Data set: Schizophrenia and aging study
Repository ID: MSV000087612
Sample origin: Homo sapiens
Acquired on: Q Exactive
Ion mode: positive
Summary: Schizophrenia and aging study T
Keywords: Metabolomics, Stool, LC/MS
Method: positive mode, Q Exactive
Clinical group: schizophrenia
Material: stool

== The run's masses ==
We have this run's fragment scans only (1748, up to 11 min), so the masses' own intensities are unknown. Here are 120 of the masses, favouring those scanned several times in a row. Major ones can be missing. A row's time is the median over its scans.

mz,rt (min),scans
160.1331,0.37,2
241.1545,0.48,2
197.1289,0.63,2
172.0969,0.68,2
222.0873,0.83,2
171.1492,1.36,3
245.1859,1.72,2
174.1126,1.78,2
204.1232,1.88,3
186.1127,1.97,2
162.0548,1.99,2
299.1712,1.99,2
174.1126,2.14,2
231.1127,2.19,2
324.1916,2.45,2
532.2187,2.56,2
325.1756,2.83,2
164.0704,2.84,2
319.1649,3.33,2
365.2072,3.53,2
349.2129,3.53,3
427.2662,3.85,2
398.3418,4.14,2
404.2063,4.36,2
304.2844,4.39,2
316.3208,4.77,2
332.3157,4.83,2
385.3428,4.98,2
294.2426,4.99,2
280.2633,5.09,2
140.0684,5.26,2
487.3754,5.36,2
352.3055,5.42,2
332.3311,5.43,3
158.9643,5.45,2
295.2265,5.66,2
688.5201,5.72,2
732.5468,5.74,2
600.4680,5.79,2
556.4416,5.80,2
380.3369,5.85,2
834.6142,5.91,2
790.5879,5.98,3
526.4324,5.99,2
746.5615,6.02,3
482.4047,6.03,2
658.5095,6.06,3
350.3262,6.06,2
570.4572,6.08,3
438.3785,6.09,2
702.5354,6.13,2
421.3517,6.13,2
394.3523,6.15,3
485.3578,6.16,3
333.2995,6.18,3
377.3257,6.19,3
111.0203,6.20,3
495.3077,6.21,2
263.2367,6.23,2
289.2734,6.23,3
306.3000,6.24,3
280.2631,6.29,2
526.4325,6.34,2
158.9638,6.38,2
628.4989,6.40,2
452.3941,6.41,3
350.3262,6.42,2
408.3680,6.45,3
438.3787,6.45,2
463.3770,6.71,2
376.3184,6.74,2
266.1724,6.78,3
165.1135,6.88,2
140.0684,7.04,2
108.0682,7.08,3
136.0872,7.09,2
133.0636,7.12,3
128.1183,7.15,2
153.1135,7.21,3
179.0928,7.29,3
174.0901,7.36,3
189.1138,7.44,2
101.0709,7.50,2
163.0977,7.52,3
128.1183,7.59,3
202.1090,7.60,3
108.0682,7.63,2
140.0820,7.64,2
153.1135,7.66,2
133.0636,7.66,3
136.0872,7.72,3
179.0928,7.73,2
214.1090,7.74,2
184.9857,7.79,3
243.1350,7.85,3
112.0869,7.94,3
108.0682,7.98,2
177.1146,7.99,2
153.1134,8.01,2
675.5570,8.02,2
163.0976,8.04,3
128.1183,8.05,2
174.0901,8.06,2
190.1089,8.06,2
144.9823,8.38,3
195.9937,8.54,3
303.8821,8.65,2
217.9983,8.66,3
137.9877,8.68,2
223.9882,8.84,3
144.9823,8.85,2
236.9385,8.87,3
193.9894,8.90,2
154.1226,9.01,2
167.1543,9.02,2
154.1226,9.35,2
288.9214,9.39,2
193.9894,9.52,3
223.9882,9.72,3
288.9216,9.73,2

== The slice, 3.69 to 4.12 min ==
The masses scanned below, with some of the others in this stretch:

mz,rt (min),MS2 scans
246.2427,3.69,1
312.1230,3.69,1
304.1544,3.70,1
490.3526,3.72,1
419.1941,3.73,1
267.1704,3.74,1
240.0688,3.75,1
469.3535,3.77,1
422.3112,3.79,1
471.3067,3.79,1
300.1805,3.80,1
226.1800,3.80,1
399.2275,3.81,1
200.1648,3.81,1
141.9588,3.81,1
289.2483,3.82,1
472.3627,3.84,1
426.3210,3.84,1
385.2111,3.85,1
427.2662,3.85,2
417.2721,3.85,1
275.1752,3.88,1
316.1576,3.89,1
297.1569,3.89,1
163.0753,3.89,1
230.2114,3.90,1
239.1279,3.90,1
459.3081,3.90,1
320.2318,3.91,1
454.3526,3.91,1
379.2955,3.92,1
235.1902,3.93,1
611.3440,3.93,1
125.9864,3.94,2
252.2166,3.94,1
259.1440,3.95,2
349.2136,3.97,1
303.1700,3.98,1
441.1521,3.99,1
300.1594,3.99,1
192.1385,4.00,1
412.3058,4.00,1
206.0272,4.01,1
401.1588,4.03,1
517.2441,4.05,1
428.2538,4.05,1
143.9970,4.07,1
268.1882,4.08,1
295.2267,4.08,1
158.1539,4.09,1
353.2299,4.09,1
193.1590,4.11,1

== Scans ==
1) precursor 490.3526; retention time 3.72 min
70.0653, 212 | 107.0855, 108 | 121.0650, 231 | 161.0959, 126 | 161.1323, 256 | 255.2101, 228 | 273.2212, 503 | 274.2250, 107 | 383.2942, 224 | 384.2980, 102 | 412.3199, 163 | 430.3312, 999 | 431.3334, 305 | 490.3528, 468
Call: Likely formula C29H47NO5 ([M+H]+, ion C29H48NO5+). Class: Steroids and steroid derivatives.
Assigned peaks: 490.3528 C29H48NO5+ precursor; 430.3312 C27H44NO3+ (loss of C2H4O2); 412.3199 C27H42NO2+ (loss of C2H6O3); 383.2942 C26H39O2+; 273.2212 C19H29O+; 255.2101 C19H27+; 161.1323 C12H17+; 161.0959 C11H13O+; 121.0650 C8H9O+; 107.0855 C8H11+; 70.0653 C4H8N+
Structure candidates for C29H47NO5 [M+H]+, most likely first: CC(=O)OC1CC(CO)CNC12OC1CC3C4CCC5CC(O)CCC5(C)C4CCC3(C)C1C2C (in silico): 10%; not listed: 90%

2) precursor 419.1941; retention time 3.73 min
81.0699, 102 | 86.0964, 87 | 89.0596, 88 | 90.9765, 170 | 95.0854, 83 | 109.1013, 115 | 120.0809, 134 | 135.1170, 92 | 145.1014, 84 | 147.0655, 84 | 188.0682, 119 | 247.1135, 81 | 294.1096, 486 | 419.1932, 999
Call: Ion formula probably C23H28N2NaO4+.
Assigned peaks: 419.1932 C23H28N2NaO4+ precursor; 294.1096 C16H17NNaO3+; 188.0682 C9H11NNaO2+; 147.0655 C6H11O4+; 145.1014 C11H13+; 135.1170 C10H15+; 120.0809 C8H10N+; 109.1013 C8H13+; 95.0854 C7H11+; 86.0964 C5H12N+; 81.0699 C6H9+

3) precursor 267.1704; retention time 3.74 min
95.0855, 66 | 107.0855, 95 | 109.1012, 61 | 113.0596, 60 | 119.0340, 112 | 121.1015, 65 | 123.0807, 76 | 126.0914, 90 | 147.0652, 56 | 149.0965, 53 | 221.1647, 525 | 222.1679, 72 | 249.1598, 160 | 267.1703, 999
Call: Likely formula C14H22N2O3 ([M+H]+, ion C14H23N2O3+).
Assigned peaks: 267.1703 C14H23N2O3+ precursor; 249.1598 C14H21N2O2+ (loss of H2O); 221.1647 C13H21N2O+ (loss of CH2O2); 149.0965 C10H13O+; 126.0914 C7H12NO+; 123.0807 C8H11O+; 121.1015 C9H13+; 113.0596 C6H9O2+; 109.1012 C8H13+; 107.0855 C8H11+; 95.0855 C7H11+

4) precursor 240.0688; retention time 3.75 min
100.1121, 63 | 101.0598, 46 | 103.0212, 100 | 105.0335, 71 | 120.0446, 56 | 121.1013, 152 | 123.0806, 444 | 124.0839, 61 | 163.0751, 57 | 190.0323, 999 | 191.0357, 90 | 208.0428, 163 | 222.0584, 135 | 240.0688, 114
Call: Ion formula probably C11H14NO3S+.
Assigned peaks: 240.0688 C11H14NO3S+ precursor; 222.0584 C11H12NO2S+ (loss of H2O); 208.0428 C10H10NO2S+ (loss of CH4O); 190.0323 C10H8NOS+; 163.0751 C10H11O2+ (loss of CH3NOS); 123.0806 C8H11O+; 121.1013 C9H13+; 120.0446 C7H6NO+; 105.0335 C7H5O+; 103.0212 C4H7OS+; 101.0598 C5H9O2+

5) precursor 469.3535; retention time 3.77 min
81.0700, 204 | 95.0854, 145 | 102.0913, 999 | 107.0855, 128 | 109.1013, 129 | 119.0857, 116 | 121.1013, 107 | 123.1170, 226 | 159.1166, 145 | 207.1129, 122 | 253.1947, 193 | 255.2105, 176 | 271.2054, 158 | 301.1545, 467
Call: Small ions: 159.1166 C12H15+, 123.1170 C9H15+, 121.1013 C9H13+, 119.0857 C9H11+, 109.1013 C8H13+, 107.0855 C8H11+, 102.0913 C5H12NO+, 95.0854 C7H11+, 81.0700 C6H9+.

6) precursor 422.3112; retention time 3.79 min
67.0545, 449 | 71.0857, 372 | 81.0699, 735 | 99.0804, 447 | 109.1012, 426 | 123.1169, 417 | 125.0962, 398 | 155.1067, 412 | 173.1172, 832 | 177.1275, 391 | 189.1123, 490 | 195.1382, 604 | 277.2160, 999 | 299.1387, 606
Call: Probably MG 18:1;O3, C21H40O7, as [M+NH4]+.
Assigned peaks: 277.2160 C18H29O2+; 195.1382 C12H19O2+; 189.1123 C9H17O4+; 177.1275 C12H17O+; 173.1172 C9H17O3+; 155.1067 C9H15O2+; 125.0962 C8H13O+; 123.1169 C9H15+; 109.1012 C8H13+; 99.0804 C6H11O+; 81.0699 C6H9+; 71.0857 C5H11+; 67.0545 C5H7+

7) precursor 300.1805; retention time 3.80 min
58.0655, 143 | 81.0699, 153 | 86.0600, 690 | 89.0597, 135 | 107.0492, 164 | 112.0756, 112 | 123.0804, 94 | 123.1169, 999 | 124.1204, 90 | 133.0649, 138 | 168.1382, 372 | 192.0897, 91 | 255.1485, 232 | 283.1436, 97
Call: Composition C15H26NO5+; not identified further.
Assigned peaks: 168.1382 C10H18NO+; 133.0649 C9H9O+; 123.1169 C9H15+; 123.0804 C8H11O+; 112.0756 C6H10NO+; 107.0492 C7H7O+; 89.0597 C4H9O2+; 86.0600 C4H8NO+; 81.0699 C6H9+; 58.0655 C3H8N+

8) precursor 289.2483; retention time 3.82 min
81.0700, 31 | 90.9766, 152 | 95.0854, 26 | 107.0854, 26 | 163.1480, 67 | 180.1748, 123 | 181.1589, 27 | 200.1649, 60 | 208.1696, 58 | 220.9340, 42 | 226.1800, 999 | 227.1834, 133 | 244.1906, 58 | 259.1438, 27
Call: Ion formula probably C15H33N2O3+.
Assigned peaks: 244.1906 C13H26NO3+ (loss of C2H7N); 226.1800 C13H24NO2+; 208.1696 C13H22NO+; 200.1649 C11H22NO2+ (loss of C4H11NO); 180.1748 C12H22N+; 163.1480 C12H19+

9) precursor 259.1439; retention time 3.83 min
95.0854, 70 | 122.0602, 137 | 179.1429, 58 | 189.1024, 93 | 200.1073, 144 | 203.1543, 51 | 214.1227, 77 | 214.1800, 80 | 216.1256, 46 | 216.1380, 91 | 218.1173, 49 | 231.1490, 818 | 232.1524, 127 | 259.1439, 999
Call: Composition C15H19N2O2+; not identified further.
Assigned peaks: 259.1439 C15H19N2O2+ precursor; 231.1490 C14H19N2O+ (loss of CO); 218.1173 C13H16NO2+ (loss of C2H3N); 216.1380 C14H18NO+ (loss of HNCO); 214.1227 C14H16NO+ (loss of CH3NO); 203.1543 C13H19N2+ (loss of C2O2); 200.1073 C13H14NO+ (loss of C2H5NO); 189.1024 C11H13N2O+ (loss of C4H6O); 122.0602 C7H8NO+; 95.0854 C7H11+

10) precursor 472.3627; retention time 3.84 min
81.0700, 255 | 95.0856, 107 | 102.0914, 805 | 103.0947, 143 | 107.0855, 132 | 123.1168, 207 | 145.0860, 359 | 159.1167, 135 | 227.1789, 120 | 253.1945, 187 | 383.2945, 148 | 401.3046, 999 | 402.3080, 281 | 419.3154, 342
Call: Ion formula probably C26H50NO6+. Class: Steroids and steroid derivatives.
Assigned peaks: 419.3154 C26H43O4+ (loss of 2 H2O + NH3); 401.3046 C26H41O3+; 383.2945 C26H39O2+; 253.1945 C19H25+; 227.1789 C17H23+; 159.1167 C12H15+; 145.0860 C7H13O3+; 123.1168 C9H15+; 107.0855 C8H11+; 95.0856 C7H11+; 81.0700 C6H9+

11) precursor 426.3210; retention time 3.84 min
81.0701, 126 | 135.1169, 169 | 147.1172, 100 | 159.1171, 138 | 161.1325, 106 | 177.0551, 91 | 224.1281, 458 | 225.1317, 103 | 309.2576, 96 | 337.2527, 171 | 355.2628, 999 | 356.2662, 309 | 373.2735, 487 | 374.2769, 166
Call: Composition C24H44NO5+; not identified further. Class: Steroids and steroid derivatives.
Assigned peaks: 373.2735 C24H37O3+ (loss of 2 H2O + NH3); 355.2628 C24H35O2+; 337.2527 C24H33O+; 309.2576 C23H33+; 224.1281 C12H18NO3+; 177.0551 C10H9O3+; 161.1325 C12H17+; 159.1171 C12H15+; 147.1172 C11H15+; 135.1169 C10H15+; 81.0701 C6H9+

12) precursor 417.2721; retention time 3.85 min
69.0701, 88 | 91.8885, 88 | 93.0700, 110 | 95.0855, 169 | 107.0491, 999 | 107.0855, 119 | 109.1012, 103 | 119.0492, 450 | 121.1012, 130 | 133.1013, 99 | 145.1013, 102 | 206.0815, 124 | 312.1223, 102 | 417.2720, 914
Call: Likely formula C22H38N2O4 ([M+Na]+, ion C22H38N2NaO4+). Another ion of the same compound would help confirm this.
Assigned peaks: 417.2720 C22H38N2NaO4+ precursor; 206.0815 C11H12NO3+; 145.1013 C11H13+; 133.1013 C10H13+; 121.1012 C9H13+; 119.0492 C8H7O+; 109.1012 C8H13+; 107.0855 C8H11+; 107.0491 C7H7O+; 95.0855 C7H11+; 93.0700 C7H9+; 69.0701 C5H9+

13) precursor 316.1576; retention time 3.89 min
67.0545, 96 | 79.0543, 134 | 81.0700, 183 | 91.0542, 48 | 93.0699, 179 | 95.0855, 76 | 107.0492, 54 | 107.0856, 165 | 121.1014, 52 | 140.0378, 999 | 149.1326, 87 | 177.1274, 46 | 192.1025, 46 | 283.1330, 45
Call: Ion formula probably C15H26NO4S+.
Assigned peaks: 192.1025 C11H14NO2+; 177.1274 C12H17O+; 149.1326 C11H17+; 140.0378 C3H10NO3S+; 121.1014 C9H13+; 107.0856 C8H11+; 107.0492 C7H7O+; 95.0855 C7H11+; 93.0699 C7H9+; 91.0542 C7H7+; 81.0700 C6H9+; 79.0543 C6H7+; 67.0545 C5H7+

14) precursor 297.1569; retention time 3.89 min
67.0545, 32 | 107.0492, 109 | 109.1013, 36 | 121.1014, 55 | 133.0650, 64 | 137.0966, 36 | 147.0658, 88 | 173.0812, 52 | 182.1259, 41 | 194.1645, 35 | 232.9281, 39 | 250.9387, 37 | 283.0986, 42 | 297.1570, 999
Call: Ion formula probably C16H22N2NaO2+.
Assigned peaks: 297.1570 C16H22N2NaO2+ precursor; 173.0812 C9H12NNaO+•; 137.0966 C9H13O+; 133.0650 C9H9O+; 121.1014 C9H13+; 109.1013 C8H13+; 107.0492 C7H7O+; 67.0545 C5H7+

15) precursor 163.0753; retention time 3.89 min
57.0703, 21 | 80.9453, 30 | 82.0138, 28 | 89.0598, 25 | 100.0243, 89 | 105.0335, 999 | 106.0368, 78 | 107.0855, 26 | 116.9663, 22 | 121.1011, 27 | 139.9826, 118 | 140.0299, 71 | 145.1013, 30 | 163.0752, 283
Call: Composition C10H11O2+; not identified further. Possibly formed in the source.
Assigned peaks: 163.0752 C10H11O2+ precursor; 105.0335 C7H5O+ (loss of C3H6O)

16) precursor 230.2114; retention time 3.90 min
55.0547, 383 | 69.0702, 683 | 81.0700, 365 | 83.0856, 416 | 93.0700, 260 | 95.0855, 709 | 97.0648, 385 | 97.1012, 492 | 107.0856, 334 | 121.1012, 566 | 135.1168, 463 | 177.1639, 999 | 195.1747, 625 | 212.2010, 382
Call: Composition C13H28NO2+; not identified further. Class: Fatty Acyls.
Assigned peaks: 212.2010 C13H26NO+ (loss of H2O); 195.1747 C13H23O+ (loss of H2O + NH3); 177.1639 C13H21+ (loss of 2 H2O + NH3); 135.1168 C10H15+; 121.1012 C9H13+; 107.0856 C8H11+; 97.1012 C7H13+; 97.0648 C6H9O+; 95.0855 C7H11+; 93.0700 C7H9+; 83.0856 C6H11+; 81.0700 C6H9+; 69.0702 C5H9+; 55.0547 C4H7+

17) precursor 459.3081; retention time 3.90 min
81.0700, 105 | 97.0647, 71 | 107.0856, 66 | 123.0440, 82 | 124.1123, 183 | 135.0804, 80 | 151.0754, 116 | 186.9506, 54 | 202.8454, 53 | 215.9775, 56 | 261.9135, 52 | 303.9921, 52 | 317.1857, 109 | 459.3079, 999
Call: Composition C26H44NaO5+; not identified further. Another ion of the same compound would help confirm this.

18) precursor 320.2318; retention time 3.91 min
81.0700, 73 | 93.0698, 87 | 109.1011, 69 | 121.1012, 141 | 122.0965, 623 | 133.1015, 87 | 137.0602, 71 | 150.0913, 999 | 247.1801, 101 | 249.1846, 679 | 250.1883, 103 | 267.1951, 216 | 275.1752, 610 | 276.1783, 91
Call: Losses from the precursor: C2H7N to 275.1752. Small ions: 150.0913 C9H12NO+, 137.0602 C8H9O2+, 133.1015 C10H13+, 122.0965 C8H12N+, 121.1012 C9H13+, 109.1011 C8H13+, 93.0698 C7H9+, 81.0700 C6H9+.

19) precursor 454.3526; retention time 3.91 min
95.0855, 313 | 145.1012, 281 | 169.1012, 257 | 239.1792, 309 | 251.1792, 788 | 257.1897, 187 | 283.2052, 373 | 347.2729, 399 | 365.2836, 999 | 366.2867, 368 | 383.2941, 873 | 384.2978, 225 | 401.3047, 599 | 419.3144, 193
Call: Likely formula C26H44O5 ([M+NH4]+, ion C26H48NO5+). Class: Steroids and steroid derivatives.
Assigned peaks: 419.3144 C26H43O4+ (loss of H2O + NH3); 401.3047 C26H41O3+ (loss of 2 H2O + NH3); 383.2941 C26H39O2+; 365.2836 C26H37O+; 239.1792 C18H23+; 169.1012 C13H13+; 145.1012 C11H13+; 95.0855 C7H11+

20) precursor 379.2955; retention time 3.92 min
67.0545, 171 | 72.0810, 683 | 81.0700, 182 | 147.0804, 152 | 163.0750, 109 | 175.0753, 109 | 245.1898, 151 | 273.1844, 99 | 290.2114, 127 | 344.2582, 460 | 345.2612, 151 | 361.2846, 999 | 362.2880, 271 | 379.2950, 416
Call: Likely formula C22H38N2O3 ([M+H]+, ion C22H39N2O3+).
Assigned peaks: 379.2950 C22H39N2O3+ precursor; 361.2846 C22H37N2O2+ (loss of H2O); 344.2582 C22H34NO2+ (loss of H2O + NH3); 290.2114 C18H28NO2+ (loss of C4H11NO); 245.1898 C17H25O+; 175.0753 C11H11O2+; 163.0750 C10H11O2+; 147.0804 C10H11O+; 81.0700 C6H9+; 72.0810 C4H10N+; 67.0545 C5H7+

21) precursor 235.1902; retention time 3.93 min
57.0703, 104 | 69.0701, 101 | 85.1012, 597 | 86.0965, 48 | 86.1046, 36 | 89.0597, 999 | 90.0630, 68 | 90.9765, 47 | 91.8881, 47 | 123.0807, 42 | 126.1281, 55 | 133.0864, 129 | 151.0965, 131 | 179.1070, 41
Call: Composition C12H27O4+; not identified further. Class: Organooxygen compounds.
Assigned peaks: 151.0965 C6H15O4+ (loss of C6H12); 133.0864 C6H13O3+; 123.0807 C8H11O+; 89.0597 C4H9O2+; 85.1012 C6H13+; 69.0701 C5H9+; 57.0703 C4H9+

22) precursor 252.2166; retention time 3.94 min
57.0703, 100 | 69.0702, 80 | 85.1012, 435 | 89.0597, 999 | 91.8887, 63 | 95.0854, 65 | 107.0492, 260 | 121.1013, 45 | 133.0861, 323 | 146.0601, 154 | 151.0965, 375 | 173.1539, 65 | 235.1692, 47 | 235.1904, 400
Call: Likely formula C12H26O4 ([M+NH4]+, ion C12H30NO4+). Class: Organooxygen compounds.
Assigned peaks: 235.1904 C12H27O4+ (loss of NH3); 173.1539 C10H21O2+; 151.0965 C6H15O4+; 133.0861 C6H13O3+; 121.1013 C9H13+; 95.0854 C7H11+; 89.0597 C4H9O2+; 85.1012 C6H13+; 69.0702 C5H9+; 57.0703 C4H9+

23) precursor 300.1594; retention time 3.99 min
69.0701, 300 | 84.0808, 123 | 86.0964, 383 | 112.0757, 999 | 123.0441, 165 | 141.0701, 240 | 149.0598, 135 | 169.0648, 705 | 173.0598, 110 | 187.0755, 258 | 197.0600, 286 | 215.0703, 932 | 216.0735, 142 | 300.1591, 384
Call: [M+H]+ of C18H21NO3; best candidate, uncertain: O=C(C=CC=CC=Cc1ccc(O)c(O)c1)N1CCCCC1.
Assigned peaks: 300.1591 C18H22NO3+ precursor; 215.0703 C13H11O3+ (loss of C5H11N); 197.0600 C13H9O2+; 187.0755 C12H11O2+; 173.0598 C11H9O2+; 169.0648 C12H9O+; 149.0598 C9H9O2+; 141.0701 C11H9+; 123.0441 C7H7O2+; 112.0757 C6H10NO+; 86.0964 C5H12N+; 84.0808 C5H10N+; 69.0701 C5H9+
Structure candidates for C18H21NO3 [M+H]+, most likely first: O=C(C=CC=CC=Cc1ccc(O)c(O)c1)N1CCCCC1: 56%; not listed: 44%

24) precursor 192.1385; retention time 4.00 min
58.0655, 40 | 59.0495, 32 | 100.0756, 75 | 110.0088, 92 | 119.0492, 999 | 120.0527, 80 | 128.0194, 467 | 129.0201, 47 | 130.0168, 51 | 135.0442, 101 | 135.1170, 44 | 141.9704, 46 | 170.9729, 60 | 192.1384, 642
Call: Composition C12H18NO+; not identified further. Class: Benzene and substituted derivatives.
Assigned peaks: 192.1384 C12H18NO+ precursor; 135.1170 C10H15+ (loss of C2H3NO); 119.0492 C8H7O+ (loss of C4H11N); 100.0756 C5H10NO+ (loss of C7H8); 58.0655 C3H8N+

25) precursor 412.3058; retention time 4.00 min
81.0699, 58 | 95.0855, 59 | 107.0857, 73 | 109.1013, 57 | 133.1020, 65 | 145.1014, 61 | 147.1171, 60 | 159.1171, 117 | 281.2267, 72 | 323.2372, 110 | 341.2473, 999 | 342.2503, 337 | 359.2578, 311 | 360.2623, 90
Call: [M+NH4]+ of C23H38O5; best candidate, uncertain: Norcholic acid, CC(CC(=O)O)C1CCC2C3C(O)CC4CC(O)CCC4(C)C3CC(O)C12C. Class: Steroids and steroid derivatives.
Assigned peaks: 359.2578 C23H35O3+ (loss of 2 H2O + NH3); 341.2473 C23H33O2+; 323.2372 C23H31O+; 281.2267 C21H29+; 159.1171 C12H15+; 147.1171 C11H15+; 145.1014 C11H13+; 133.1020 C10H13+; 109.1013 C8H13+; 107.0857 C8H11+; 95.0855 C7H11+; 81.0699 C6H9+
Structure candidates for C23H38O5 [M+NH4]+, most likely first: Norcholic acid, CC(CC(=O)O)C1CCC2C3C(O)CC4CC(O)CCC4(C)C3CC(O)C12C: 51%; CC(CCC(=O)O)C1CCC2C1C(O)CC1C2C(O)CC2CC(O)CCC21C: 8%; CC(CCC(=O)O)C1CCC2C3C(O)CC4CC(O)CCC4C3CC(O)C12C: 5%; Noravicholic acid, CC(CC(=O)O)C1C(O)CC2C3C(O)CC4CC(O)CCC4(C)C3CCC21C: 4%; CC(CCC(=O)O)C1C(O)CC2C1CCC1C2C(O)CC2CC(O)CCC21C: 4%; not listed: 28%

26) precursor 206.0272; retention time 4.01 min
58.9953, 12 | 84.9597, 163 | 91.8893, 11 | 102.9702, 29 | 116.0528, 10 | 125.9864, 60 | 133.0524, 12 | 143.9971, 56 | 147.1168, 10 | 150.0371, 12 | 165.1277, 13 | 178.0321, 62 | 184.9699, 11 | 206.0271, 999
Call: Ion formula probably C10H8NO2S+. The call may need more than this one scan.

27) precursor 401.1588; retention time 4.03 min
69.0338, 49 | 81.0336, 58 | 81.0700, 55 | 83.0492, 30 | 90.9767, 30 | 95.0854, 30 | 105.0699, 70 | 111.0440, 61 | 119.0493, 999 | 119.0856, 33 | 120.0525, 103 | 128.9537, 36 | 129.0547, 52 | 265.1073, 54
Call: Likely formula C22H24O7 ([M+H]+, ion C22H25O7+). Class: Benzene and substituted derivatives.
Assigned peaks: 265.1073 C14H17O5+; 129.0547 C6H9O3+; 119.0493 C8H7O+; 111.0440 C6H7O2+; 105.0699 C8H9+; 81.0700 C6H9+; 81.0336 C5H5O+; 69.0338 C4H5O+

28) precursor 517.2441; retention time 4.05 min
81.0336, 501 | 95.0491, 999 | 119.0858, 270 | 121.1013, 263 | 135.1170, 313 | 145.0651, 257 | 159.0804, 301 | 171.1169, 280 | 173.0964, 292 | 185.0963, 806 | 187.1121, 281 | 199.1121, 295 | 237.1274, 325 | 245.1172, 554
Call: Likely formula C28H36O9 ([M+H]+, ion C28H37O9+).
Assigned peaks: 245.1172 C15H17O3+; 237.1274 C17H17O+; 199.1121 C14H15O+; 187.1121 C13H15O+; 185.0963 C13H13O+; 173.0964 C12H13O+; 171.1169 C13H15+; 159.0804 C11H11O+; 145.0651 C10H9O+; 135.1170 C10H15+; 121.1013 C9H13+; 119.0858 C9H11+; 95.0491 C6H7O+; 81.0336 C5H5O+

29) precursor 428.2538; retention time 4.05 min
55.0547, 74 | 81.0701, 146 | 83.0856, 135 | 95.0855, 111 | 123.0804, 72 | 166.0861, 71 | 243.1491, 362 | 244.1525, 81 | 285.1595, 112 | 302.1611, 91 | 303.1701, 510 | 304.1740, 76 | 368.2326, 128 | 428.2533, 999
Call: Candidate ion formulas, none certain: C24H34N3O4+, score 0.52. Top candidate: [M+H]+ of C24H33N3O4. Assuming C24H34N3O4+: fragment formulas: 368.2326 C22H30N3O2+, 303.1701 C17H23N2O3+, 285.1595 C17H21N2O2+, 243.1491 C15H19N2O+, 166.0861 C9H12NO2+, 123.0804 C8H11O+, 95.0855 C7H11+, 83.0856 C6H11+, 81.0701 C6H9+, 55.0547 C4H7+. Losses from the precursor: C2H4O2 to 368.2326.

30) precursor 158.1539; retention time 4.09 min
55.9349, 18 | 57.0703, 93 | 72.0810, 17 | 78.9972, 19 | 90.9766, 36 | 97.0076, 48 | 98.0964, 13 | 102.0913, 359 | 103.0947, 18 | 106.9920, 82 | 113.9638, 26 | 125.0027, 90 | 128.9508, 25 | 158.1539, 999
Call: Composition C9H20NO+; not identified further.
Assigned peaks: 158.1539 C9H20NO+ precursor; 102.0913 C5H12NO+ (loss of C4H8); 72.0810 C4H10N+ (loss of C5H10O); 57.0703 C4H9+

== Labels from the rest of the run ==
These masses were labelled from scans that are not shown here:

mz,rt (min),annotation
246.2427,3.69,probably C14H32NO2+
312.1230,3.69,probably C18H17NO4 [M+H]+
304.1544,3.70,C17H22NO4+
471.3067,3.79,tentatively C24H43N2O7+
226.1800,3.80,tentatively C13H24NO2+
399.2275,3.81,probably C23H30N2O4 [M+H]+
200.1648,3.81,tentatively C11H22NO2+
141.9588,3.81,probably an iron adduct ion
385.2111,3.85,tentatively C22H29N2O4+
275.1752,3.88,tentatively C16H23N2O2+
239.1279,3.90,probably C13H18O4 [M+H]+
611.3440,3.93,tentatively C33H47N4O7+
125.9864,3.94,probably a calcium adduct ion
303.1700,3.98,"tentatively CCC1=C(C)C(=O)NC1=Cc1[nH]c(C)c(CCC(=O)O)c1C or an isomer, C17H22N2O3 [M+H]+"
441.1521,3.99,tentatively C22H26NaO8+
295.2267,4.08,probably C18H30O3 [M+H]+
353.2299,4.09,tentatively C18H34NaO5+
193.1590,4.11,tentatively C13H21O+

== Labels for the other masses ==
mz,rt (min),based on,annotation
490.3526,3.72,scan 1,probably C29H47NO5 [M+H]+
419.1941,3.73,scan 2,tentatively C23H28N2NaO4+
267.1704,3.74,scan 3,probably C14H22N2O3 [M+H]+
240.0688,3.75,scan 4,tentatively C11H14NO3S+
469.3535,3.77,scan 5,unknown
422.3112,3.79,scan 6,"likely MG 18:1;O3, C21H40O7 [M+NH4]+"
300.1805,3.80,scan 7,C15H26NO5+
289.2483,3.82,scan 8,tentatively C15H33N2O3+
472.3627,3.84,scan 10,tentatively C26H50NO6+
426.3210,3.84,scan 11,C24H44NO5+
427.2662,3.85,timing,probably [M+Na]+ of the molecule that gives 422.3112 (likely MG 18:1;O3)
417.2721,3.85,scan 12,probably C22H38N2O4 [M+Na]+
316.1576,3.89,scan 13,tentatively C15H26NO4S+
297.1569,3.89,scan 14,tentatively C16H22N2NaO2+
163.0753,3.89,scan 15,C10H11O2+
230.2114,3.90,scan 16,C13H28NO2+
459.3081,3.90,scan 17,probably C26H44NaO5+
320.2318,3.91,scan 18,unknown
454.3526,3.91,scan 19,probably C26H44O5 [M+NH4]+
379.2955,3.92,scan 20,probably C22H38N2O3 [M+H]+
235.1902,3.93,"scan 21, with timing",probably [M+H]+ of the molecule that gives 252.2166 (C12H26O4)
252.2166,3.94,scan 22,probably C12H26O4 [M+NH4]+
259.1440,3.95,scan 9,C15H19N2O2+
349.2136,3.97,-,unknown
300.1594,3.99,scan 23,"tentatively O=C(C=CC=CC=Cc1ccc(O)c(O)c1)N1CCCCC1, C18H21NO3 [M+H]+"
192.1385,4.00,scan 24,C12H18NO+
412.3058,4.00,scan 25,"tentatively Norcholic acid, C23H38O5 [M+NH4]+"
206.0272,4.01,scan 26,tentatively C10H8NO2S+
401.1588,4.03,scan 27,probably C22H24O7 [M+H]+
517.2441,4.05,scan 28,probably C28H36O9 [M+H]+
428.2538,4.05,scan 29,unknown
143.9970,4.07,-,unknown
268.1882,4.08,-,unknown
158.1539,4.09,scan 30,C9H20NO+

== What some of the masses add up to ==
- At 3.79 min, 2 masses probably come from one molecule, likely MG 18:1;O3 (C21H40O7): 422.3112 [M+NH4]+ and 427.2662 [M+Na]+.
- At 3.94 min, 2 masses probably come from one molecule, C12H26O4: 252.2166 [M+NH4]+ and 235.1902 [M+H]+.